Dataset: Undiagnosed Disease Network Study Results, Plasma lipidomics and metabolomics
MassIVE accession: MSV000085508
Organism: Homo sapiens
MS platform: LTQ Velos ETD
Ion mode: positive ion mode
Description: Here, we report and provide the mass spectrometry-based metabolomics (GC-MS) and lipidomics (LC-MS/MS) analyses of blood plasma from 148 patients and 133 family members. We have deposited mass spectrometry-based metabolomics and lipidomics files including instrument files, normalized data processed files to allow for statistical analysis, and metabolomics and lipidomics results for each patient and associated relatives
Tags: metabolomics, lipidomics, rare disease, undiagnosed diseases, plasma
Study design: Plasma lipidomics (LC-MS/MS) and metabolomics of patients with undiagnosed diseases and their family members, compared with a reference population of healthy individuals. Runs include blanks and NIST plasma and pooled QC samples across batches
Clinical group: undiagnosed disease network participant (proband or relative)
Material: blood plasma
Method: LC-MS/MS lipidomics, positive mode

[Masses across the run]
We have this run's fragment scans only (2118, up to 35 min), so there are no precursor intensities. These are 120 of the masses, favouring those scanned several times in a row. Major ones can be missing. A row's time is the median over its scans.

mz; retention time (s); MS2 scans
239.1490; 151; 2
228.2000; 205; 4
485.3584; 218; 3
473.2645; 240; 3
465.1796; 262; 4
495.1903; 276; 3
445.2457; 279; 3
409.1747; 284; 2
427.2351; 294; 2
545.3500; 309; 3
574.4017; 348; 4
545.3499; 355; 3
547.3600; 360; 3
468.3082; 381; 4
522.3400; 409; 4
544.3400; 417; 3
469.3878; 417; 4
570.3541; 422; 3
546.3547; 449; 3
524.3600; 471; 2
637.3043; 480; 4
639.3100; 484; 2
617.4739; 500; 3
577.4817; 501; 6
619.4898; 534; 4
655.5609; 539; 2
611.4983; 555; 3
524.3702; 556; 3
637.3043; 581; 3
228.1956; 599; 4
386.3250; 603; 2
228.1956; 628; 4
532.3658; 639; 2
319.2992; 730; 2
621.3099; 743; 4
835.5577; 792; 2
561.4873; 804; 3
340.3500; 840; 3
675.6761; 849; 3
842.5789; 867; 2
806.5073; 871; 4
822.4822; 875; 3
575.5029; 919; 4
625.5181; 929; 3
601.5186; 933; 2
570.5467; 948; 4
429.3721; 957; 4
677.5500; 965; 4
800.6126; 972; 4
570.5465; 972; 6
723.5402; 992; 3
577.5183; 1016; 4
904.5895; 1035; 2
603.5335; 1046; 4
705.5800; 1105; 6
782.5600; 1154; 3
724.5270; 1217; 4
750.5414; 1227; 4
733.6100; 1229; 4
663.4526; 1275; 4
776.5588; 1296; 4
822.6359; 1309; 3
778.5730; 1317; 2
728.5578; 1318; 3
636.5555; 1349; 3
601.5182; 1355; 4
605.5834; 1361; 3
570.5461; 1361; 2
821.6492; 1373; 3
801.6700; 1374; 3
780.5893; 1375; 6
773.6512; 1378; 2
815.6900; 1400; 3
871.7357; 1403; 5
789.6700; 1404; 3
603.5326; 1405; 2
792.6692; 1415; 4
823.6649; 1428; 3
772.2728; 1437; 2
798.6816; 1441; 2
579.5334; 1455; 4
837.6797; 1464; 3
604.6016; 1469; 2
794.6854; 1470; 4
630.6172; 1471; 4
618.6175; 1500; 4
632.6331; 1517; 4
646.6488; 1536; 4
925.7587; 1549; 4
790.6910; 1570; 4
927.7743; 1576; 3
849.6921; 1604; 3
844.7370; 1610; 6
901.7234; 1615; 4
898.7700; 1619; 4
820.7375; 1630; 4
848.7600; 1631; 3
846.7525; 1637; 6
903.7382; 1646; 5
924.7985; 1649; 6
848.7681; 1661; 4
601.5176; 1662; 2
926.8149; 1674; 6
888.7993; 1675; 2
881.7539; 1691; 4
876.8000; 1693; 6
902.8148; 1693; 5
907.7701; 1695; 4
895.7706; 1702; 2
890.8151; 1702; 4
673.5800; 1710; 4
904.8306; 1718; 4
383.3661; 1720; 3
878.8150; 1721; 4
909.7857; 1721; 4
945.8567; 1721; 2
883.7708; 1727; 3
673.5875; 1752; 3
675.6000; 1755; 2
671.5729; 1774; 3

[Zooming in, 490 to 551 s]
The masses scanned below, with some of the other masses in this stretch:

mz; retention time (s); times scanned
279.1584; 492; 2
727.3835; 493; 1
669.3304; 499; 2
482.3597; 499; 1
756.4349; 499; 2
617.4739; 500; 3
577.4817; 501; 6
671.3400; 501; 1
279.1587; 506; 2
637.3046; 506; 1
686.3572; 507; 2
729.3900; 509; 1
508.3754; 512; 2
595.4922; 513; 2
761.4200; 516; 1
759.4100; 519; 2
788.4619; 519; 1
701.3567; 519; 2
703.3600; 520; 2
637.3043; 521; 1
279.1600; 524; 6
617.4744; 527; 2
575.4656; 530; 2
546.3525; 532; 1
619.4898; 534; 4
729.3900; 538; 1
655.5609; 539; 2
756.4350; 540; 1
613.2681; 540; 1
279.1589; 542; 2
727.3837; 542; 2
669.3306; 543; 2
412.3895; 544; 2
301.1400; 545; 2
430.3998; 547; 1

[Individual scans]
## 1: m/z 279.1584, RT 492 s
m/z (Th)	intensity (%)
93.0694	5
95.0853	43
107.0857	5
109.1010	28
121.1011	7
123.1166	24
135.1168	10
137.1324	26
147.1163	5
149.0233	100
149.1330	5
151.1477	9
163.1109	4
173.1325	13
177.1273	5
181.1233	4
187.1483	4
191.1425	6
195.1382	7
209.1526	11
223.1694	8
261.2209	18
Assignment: Ion C16H23O4+, likely [M+H]+ of C16H22O4; structure open. Likely class: Benzene and substituted derivatives.
Peak formulas, by exact mass:
- 93.0694 C7H9+ (loss of C9H14O4)
- 95.0853 C7H11+ (loss of C9H12O4)
- 107.0857 C8H11+ (loss of C8H12O4)
- 109.1010 C8H13+ (loss of C8H10O4)
- 121.1011 C9H13+ (loss of C7H10O4)
- 123.1166 C9H15+ (loss of C7H8O4)
- 135.1168 C10H15+ (loss of C6H8O4)
- 137.1324 C10H17+ (loss of C6H6O4)
- 147.1163 C11H15+ (loss of C5H8O4)
- 149.0233 C8H5O3+ (loss of C8H18O)
- 149.1330 C11H17+ (loss of C5H6O4)
- 151.1477 C11H19+ (loss of C5H4O4)
- 173.1325 C13H17+ (loss of C3H6O4)
- 177.1273 C12H17O+ (loss of C4H6O3)
- 187.1483 C14H19+ (loss of C2H4O4)
- 191.1425 C13H19O+ (loss of C3H4O3)
- 195.1382 C12H19O2+ (loss of C4H4O2)
- 209.1526 C13H21O2+ (loss of C3H2O2)
- 223.1694 C14H23O2+ (loss of C2O2)

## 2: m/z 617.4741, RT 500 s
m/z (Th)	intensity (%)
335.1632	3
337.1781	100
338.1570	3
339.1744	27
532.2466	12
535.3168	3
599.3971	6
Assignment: Formula candidates: C36H66NaO6+ 0.11.

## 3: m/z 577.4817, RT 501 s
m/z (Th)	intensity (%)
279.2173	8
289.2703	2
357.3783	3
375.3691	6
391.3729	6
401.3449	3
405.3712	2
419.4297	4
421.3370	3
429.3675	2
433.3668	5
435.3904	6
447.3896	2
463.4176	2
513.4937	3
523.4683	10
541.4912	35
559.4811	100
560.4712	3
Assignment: Ion formula probably C36H65O5+. Some main peaks are unassigned, so the spectrum may be mixed.

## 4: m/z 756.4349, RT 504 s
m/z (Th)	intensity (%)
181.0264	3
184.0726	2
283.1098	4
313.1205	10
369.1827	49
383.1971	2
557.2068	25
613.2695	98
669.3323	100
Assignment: Formula candidates: C48H58N3O5+ 0.08.

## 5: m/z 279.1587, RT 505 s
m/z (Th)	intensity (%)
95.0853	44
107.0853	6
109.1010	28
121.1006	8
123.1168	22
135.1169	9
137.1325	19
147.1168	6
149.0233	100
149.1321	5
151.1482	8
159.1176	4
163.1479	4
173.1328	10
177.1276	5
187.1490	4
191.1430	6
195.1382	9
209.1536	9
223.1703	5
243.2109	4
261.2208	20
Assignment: Ion C16H23O4+, likely [M+H]+ of C16H22O4; structure open. A better scan would help confirm this.
Peak formulas, by exact mass:
- 95.0853 C7H11+ (loss of C9H12O4)
- 107.0853 C8H11+ (loss of C8H12O4)
- 109.1010 C8H13+ (loss of C8H10O4)
- 121.1006 C9H13+ (loss of C7H10O4)
- 123.1168 C9H15+ (loss of C7H8O4)
- 135.1169 C10H15+ (loss of C6H8O4)
- 137.1325 C10H17+ (loss of C6H6O4)
- 147.1168 C11H15+ (loss of C5H8O4)
- 149.0233 C8H5O3+ (loss of C8H18O)
- 149.1321 C11H17+ (loss of C5H6O4)
- 151.1482 C11H19+ (loss of C5H4O4)
- 163.1479 C12H19+ (loss of C4H4O4)
- 173.1328 C13H17+ (loss of C3H6O4)
- 177.1276 C12H17O+ (loss of C4H6O3)
- 191.1430 C13H19O+ (loss of C3H4O3)
- 195.1382 C12H19O2+ (loss of C4H4O2)
- 209.1536 C13H21O2+ (loss of C3H2O2)
Structure candidates for C16H22O4 [M+H]+, most likely first:
- Dibutyl phthalate, CCCCOC(=O)c1ccccc1C(=O)OCCCC 0.14
- Octyl hydrogen phthalate, CCCCCCCCOC(=O)c1ccccc1C(=O)O 0.04
- something else 0.82

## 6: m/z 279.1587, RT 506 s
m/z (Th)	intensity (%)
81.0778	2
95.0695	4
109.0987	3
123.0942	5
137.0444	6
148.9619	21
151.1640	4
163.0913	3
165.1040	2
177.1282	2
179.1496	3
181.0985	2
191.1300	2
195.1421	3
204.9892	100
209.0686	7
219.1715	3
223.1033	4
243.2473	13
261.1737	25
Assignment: Composition C16H23O4+; not identified further. A better scan would help confirm this. Some main peaks are unassigned, so the spectrum may be mixed.

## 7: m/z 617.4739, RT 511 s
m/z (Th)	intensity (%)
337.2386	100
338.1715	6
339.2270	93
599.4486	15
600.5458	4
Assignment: Ion formula probably C36H66NaO6+.

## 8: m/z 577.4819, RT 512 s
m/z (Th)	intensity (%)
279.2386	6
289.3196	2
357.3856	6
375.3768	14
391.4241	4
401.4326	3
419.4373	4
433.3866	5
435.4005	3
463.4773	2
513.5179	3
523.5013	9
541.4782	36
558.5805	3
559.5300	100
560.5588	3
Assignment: Composition C36H65O5+; not identified further. A better scan would help confirm this. Some main peaks are unassigned, so the spectrum may be mixed.

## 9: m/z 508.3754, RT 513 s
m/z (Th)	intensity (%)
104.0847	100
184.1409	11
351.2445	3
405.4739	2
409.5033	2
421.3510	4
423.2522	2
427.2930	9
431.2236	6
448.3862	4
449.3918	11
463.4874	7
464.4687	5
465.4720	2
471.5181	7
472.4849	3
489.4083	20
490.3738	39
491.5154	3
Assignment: Ion formula probably C26H55NO6P+. Some main peaks are unassigned, so the spectrum may be mixed.

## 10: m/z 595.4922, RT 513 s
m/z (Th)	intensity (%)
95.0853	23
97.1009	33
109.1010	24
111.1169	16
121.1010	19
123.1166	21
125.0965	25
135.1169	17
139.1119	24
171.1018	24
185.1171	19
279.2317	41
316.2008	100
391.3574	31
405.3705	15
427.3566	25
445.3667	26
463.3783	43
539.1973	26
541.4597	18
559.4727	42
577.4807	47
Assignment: Ion formula probably C36H67O6+. Another ion of the same compound would help confirm this.
Peak formulas, by exact mass:
- 95.0853 C7H11+
- 97.1009 C7H13+
- 109.1010 C8H13+
- 111.1169 C8H15+
- 121.1010 C9H13+
- 123.1166 C9H15+
- 125.0965 C8H13O+
- 135.1169 C10H15+
- 139.1119 C9H15O+
- 171.1018 C9H15O3+
- 185.1171 C10H17O3+
- 279.2317 C18H31O2+
- 391.3574 C26H47O2+
- 463.3783 C29H51O4+ (loss of C7H16O2)
- 541.4597 C36H61O3+ (loss of 3 H2O)
- 559.4727 C36H63O4+ (loss of 2 H2O)
- 577.4807 C36H65O5+ (loss of H2O)

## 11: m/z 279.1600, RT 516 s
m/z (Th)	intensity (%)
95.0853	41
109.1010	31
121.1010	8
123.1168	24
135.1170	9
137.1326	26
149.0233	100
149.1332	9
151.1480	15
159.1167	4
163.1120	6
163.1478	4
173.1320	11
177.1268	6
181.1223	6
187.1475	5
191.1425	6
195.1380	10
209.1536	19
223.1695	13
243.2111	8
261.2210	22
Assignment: Ion C16H23O4+, likely [M+H]+ of C16H22O4; structure open. Likely class: Benzene and substituted derivatives.
Peak formulas, by exact mass:
- 95.0853 C7H11+ (loss of C9H12O4)
- 109.1010 C8H13+ (loss of C8H10O4)
- 121.1010 C9H13+ (loss of C7H10O4)
- 123.1168 C9H15+ (loss of C7H8O4)
- 135.1170 C10H15+ (loss of C6H8O4)
- 137.1326 C10H17+ (loss of C6H6O4)
- 149.0233 C8H5O3+ (loss of C8H18O)
- 149.1332 C11H17+ (loss of C5H6O4)
- 151.1480 C11H19+ (loss of C5H4O4)
- 159.1167 C12H15+ (loss of C4H8O4)
- 163.1120 C11H15O+ (loss of C5H8O3)
- 163.1478 C12H19+ (loss of C4H4O4)
- 173.1320 C13H17+ (loss of C3H6O4)
- 177.1268 C12H17O+ (loss of C4H6O3)
- 181.1223 C11H17O2+ (loss of C5H6O2)
- 187.1475 C14H19+ (loss of C2H4O4)
- 191.1425 C13H19O+ (loss of C3H4O3)
- 195.1380 C12H19O2+ (loss of C4H4O2)
- 209.1536 C13H21O2+ (loss of C3H2O2)
- 223.1695 C14H23O2+ (loss of C2O2)

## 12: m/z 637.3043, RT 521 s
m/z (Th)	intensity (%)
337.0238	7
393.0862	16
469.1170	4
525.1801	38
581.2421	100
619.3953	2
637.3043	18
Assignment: [M+H]+ of C33H50O8P2; best candidate, uncertain: CC(C)(C)c1ccc(OP2(=O)OCC3(CO2)COP(=O)(Oc2ccc(C(C)(C)C)cc2C(C)(C)C)OC3)c(C(C)(C)C)c1. A better scan would help confirm this.
Peak formulas, by exact mass:
- 337.0238 C11H15O8P2+
- 393.0862 C15H23O8P2+
- 469.1170 C21H27O8P2+ (loss of C12H24)
- 525.1801 C25H35O8P2+ (loss of C8H16)
- 581.2421 C29H43O8P2+ (loss of C4H8)
- 637.3043 precursor
Structure candidates for C33H50O8P2 [M+H]+, most likely first:
- CC(C)(C)c1ccc(OP2(=O)OCC3(CO2)COP(=O)(Oc2ccc(C(C)(C)C)cc2C(C)(C)C)OC3)c(C(C)(C)C)c1 0.54
- something else 0.46

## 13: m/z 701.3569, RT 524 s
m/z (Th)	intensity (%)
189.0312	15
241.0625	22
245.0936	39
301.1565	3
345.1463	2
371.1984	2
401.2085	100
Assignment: Ion formula probably C35H59O10P2+.
Peak formulas, by exact mass:
- 189.0312 C7H10O4P+
- 241.0625 C11H14O4P+
- 245.0936 C11H18O4P+
- 401.2085 C20H34O6P+

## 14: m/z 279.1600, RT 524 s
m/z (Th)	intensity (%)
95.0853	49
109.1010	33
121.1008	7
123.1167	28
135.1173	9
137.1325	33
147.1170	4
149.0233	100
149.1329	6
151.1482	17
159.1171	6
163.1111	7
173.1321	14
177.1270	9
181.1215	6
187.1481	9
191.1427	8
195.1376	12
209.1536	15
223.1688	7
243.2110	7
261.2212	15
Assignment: Ion C16H23O4+, likely [M+H]+ of C16H22O4; structure open. Likely class: Benzene and substituted derivatives.
Peak formulas, by exact mass:
- 95.0853 C7H11+ (loss of C9H12O4)
- 109.1010 C8H13+ (loss of C8H10O4)
- 121.1008 C9H13+ (loss of C7H10O4)
- 123.1167 C9H15+ (loss of C7H8O4)
- 135.1173 C10H15+ (loss of C6H8O4)
- 137.1325 C10H17+ (loss of C6H6O4)
- 147.1170 C11H15+ (loss of C5H8O4)
- 149.0233 C8H5O3+ (loss of C8H18O)
- 149.1329 C11H17+ (loss of C5H6O4)
- 151.1482 C11H19+ (loss of C5H4O4)
- 159.1171 C12H15+ (loss of C4H8O4)
- 163.1111 C11H15O+ (loss of C5H8O3)
- 173.1321 C13H17+ (loss of C3H6O4)
- 177.1270 C12H17O+ (loss of C4H6O3)
- 181.1215 C11H17O2+ (loss of C5H6O2)
- 187.1481 C14H19+ (loss of C2H4O4)
- 191.1427 C13H19O+ (loss of C3H4O3)
- 195.1376 C12H19O2+ (loss of C4H4O2)
- 209.1536 C13H21O2+ (loss of C3H2O2)
- 223.1688 C14H23O2+ (loss of C2O2)

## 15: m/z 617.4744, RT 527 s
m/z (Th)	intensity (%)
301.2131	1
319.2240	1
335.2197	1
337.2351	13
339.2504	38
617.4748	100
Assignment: Ion formula probably C36H66NaO6+.
Peak formulas, by exact mass:
- 337.2351 C18H34NaO4+
- 339.2504 C18H36NaO4+
- 617.4748 precursor

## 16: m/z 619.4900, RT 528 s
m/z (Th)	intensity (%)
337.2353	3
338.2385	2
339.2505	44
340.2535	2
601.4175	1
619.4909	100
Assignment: Ion formula probably C36H68NaO6+.
Peak formulas, by exact mass:
- 337.2353 C18H34NaO4+
- 339.2505 C18H36NaO4+
- 619.4909 precursor

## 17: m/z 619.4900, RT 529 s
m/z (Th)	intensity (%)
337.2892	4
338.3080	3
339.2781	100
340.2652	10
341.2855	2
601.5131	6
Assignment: Ion formula probably C36H68NaO6+. A better scan would help confirm this.

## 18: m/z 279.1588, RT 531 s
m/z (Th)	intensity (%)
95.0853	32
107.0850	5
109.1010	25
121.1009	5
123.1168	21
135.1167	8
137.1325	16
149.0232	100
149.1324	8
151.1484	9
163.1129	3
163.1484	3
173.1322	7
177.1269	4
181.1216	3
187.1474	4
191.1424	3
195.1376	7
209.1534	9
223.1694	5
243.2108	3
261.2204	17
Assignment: Ion C16H23O4+, likely [M+H]+ of C16H22O4; structure open. A better scan would help confirm this.
Peak formulas, by exact mass:
- 95.0853 C7H11+ (loss of C9H12O4)
- 107.0850 C8H11+ (loss of C8H12O4)
- 109.1010 C8H13+ (loss of C8H10O4)
- 121.1009 C9H13+ (loss of C7H10O4)
- 123.1168 C9H15+ (loss of C7H8O4)
- 135.1167 C10H15+ (loss of C6H8O4)
- 137.1325 C10H17+ (loss of C6H6O4)
- 149.0232 C8H5O3+ (loss of C8H18O)
- 149.1324 C11H17+ (loss of C5H6O4)
- 151.1484 C11H19+ (loss of C5H4O4)
- 173.1322 C13H17+ (loss of C3H6O4)
- 177.1269 C12H17O+ (loss of C4H6O3)
- 195.1376 C12H19O2+ (loss of C4H4O2)
- 209.1534 C13H21O2+ (loss of C3H2O2)
- 223.1694 C14H23O2+ (loss of C2O2)
Structure candidates for C16H22O4 [M+H]+, most likely first:
- Dibutyl phthalate, CCCCOC(=O)c1ccccc1C(=O)OCCCC 0.18
- Diisobutyl phthalate, CC(C)COC(=O)c1ccccc1C(=O)OCC(C)C 0.10
- MEHP, CCCCC(CC)COC(=O)c1ccccc1C(=O)O 0.05
- Octyl hydrogen phthalate, CCCCCCCCOC(=O)c1ccccc1C(=O)O 0.04
- something else 0.63

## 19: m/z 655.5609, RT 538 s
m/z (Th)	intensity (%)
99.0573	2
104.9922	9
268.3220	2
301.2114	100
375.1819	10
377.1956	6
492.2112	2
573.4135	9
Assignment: Ion formula probably C38H75N2O6+. A better scan would help confirm this.
Peak formulas, by exact mass:
- 301.2114 C15H29N2O4+

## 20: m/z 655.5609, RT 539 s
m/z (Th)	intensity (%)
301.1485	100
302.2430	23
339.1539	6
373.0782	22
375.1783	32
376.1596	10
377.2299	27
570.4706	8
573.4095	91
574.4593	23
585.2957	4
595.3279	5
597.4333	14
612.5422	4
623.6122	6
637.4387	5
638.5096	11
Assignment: Ion formula probably C38H75N2O6+. A better scan would help confirm this.

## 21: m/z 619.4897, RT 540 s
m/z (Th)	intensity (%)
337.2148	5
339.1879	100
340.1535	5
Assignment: Ion formula probably C36H68NaO6+. A better scan would help confirm this. Some main peaks are unassigned, so the spectrum may be mixed.

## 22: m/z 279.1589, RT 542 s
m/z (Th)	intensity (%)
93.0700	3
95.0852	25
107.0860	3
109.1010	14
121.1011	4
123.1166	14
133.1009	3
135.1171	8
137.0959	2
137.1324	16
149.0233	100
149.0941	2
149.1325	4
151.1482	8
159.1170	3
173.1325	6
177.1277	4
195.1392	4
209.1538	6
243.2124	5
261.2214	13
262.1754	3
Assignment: Ion C16H23O4+, likely [M+H]+ of C16H22O4; structure open. Likely class: Benzene and substituted derivatives.
Peak formulas, by exact mass:
- 95.0852 C7H11+ (loss of C9H12O4)
- 109.1010 C8H13+ (loss of C8H10O4)
- 121.1011 C9H13+ (loss of C7H10O4)
- 123.1166 C9H15+ (loss of C7H8O4)
- 135.1171 C10H15+ (loss of C6H8O4)
- 137.1324 C10H17+ (loss of C6H6O4)
- 149.0233 C8H5O3+ (loss of C8H18O)
- 151.1482 C11H19+ (loss of C5H4O4)
- 173.1325 C13H17+ (loss of C3H6O4)
- 209.1538 C13H21O2+ (loss of C3H2O2)

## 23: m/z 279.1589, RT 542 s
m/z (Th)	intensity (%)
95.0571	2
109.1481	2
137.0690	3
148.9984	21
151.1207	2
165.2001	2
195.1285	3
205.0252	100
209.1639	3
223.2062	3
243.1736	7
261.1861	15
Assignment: Composition C16H23O4+; not identified further. A better scan would help confirm this. Some main peaks are unassigned, so the spectrum may be mixed.

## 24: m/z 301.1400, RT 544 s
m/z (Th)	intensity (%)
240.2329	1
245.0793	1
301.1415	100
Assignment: Ion formula probably C16H22NaO4+. A better scan would help confirm this.

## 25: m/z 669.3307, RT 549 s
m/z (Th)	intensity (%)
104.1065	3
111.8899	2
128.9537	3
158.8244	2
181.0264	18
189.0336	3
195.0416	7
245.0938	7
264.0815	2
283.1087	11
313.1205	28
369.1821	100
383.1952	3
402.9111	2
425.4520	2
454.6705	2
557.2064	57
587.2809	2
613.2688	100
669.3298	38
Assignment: Neutral losses: C4H8 to 613.2688. Formula candidates: C41H46N2NaO5+ 0.14.

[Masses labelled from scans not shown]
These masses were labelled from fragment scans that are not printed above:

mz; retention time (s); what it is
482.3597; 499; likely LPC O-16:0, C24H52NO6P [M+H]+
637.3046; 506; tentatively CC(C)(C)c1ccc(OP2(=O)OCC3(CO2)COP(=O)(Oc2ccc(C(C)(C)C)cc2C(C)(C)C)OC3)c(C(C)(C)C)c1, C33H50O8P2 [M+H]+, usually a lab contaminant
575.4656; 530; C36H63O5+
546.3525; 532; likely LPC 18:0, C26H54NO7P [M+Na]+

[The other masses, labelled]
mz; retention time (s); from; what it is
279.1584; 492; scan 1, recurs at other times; probably C16H22O4 [M+H]+ (perhaps background, or a peak's tail)
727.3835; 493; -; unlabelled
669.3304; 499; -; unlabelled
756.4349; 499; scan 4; unlabelled
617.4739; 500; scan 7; tentatively C36H66NaO6+
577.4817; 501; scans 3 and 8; tentatively C36H65O5+ (the spectrum may be mixed)
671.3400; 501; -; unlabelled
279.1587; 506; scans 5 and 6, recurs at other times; probably C16H22O4 [M+H]+ (perhaps background, or a peak's tail)
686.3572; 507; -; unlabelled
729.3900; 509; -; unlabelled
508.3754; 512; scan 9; tentatively C26H55NO6P+ (the spectrum may be mixed)
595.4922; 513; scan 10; tentatively C36H67O6+
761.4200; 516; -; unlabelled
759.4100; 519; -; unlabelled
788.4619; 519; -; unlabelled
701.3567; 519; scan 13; tentatively C35H59O10P2+
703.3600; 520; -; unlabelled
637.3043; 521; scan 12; tentatively CC(C)(C)c1ccc(OP2(=O)OCC3(CO2)COP(=O)(Oc2ccc(C(C)(C)C)cc2C(C)(C)C)OC3)c(C(C)(C)C)c1, C33H50O8P2 [M+H]+, usually a lab contaminant
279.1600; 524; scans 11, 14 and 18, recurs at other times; probably C16H22O4 [M+H]+ (perhaps background, or a peak's tail)
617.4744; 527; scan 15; tentatively C36H66NaO6+
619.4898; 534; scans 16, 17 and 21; tentatively C36H68NaO6+
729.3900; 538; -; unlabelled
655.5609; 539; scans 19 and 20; tentatively C38H75N2O6+
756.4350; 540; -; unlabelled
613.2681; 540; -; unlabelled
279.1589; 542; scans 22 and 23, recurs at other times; probably C16H22O4 [M+H]+ (perhaps background, or a peak's tail)
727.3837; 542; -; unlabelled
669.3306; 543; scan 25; unlabelled
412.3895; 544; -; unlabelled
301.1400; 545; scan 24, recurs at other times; tentatively C16H22NaO4+ (perhaps background, or a peak's tail)
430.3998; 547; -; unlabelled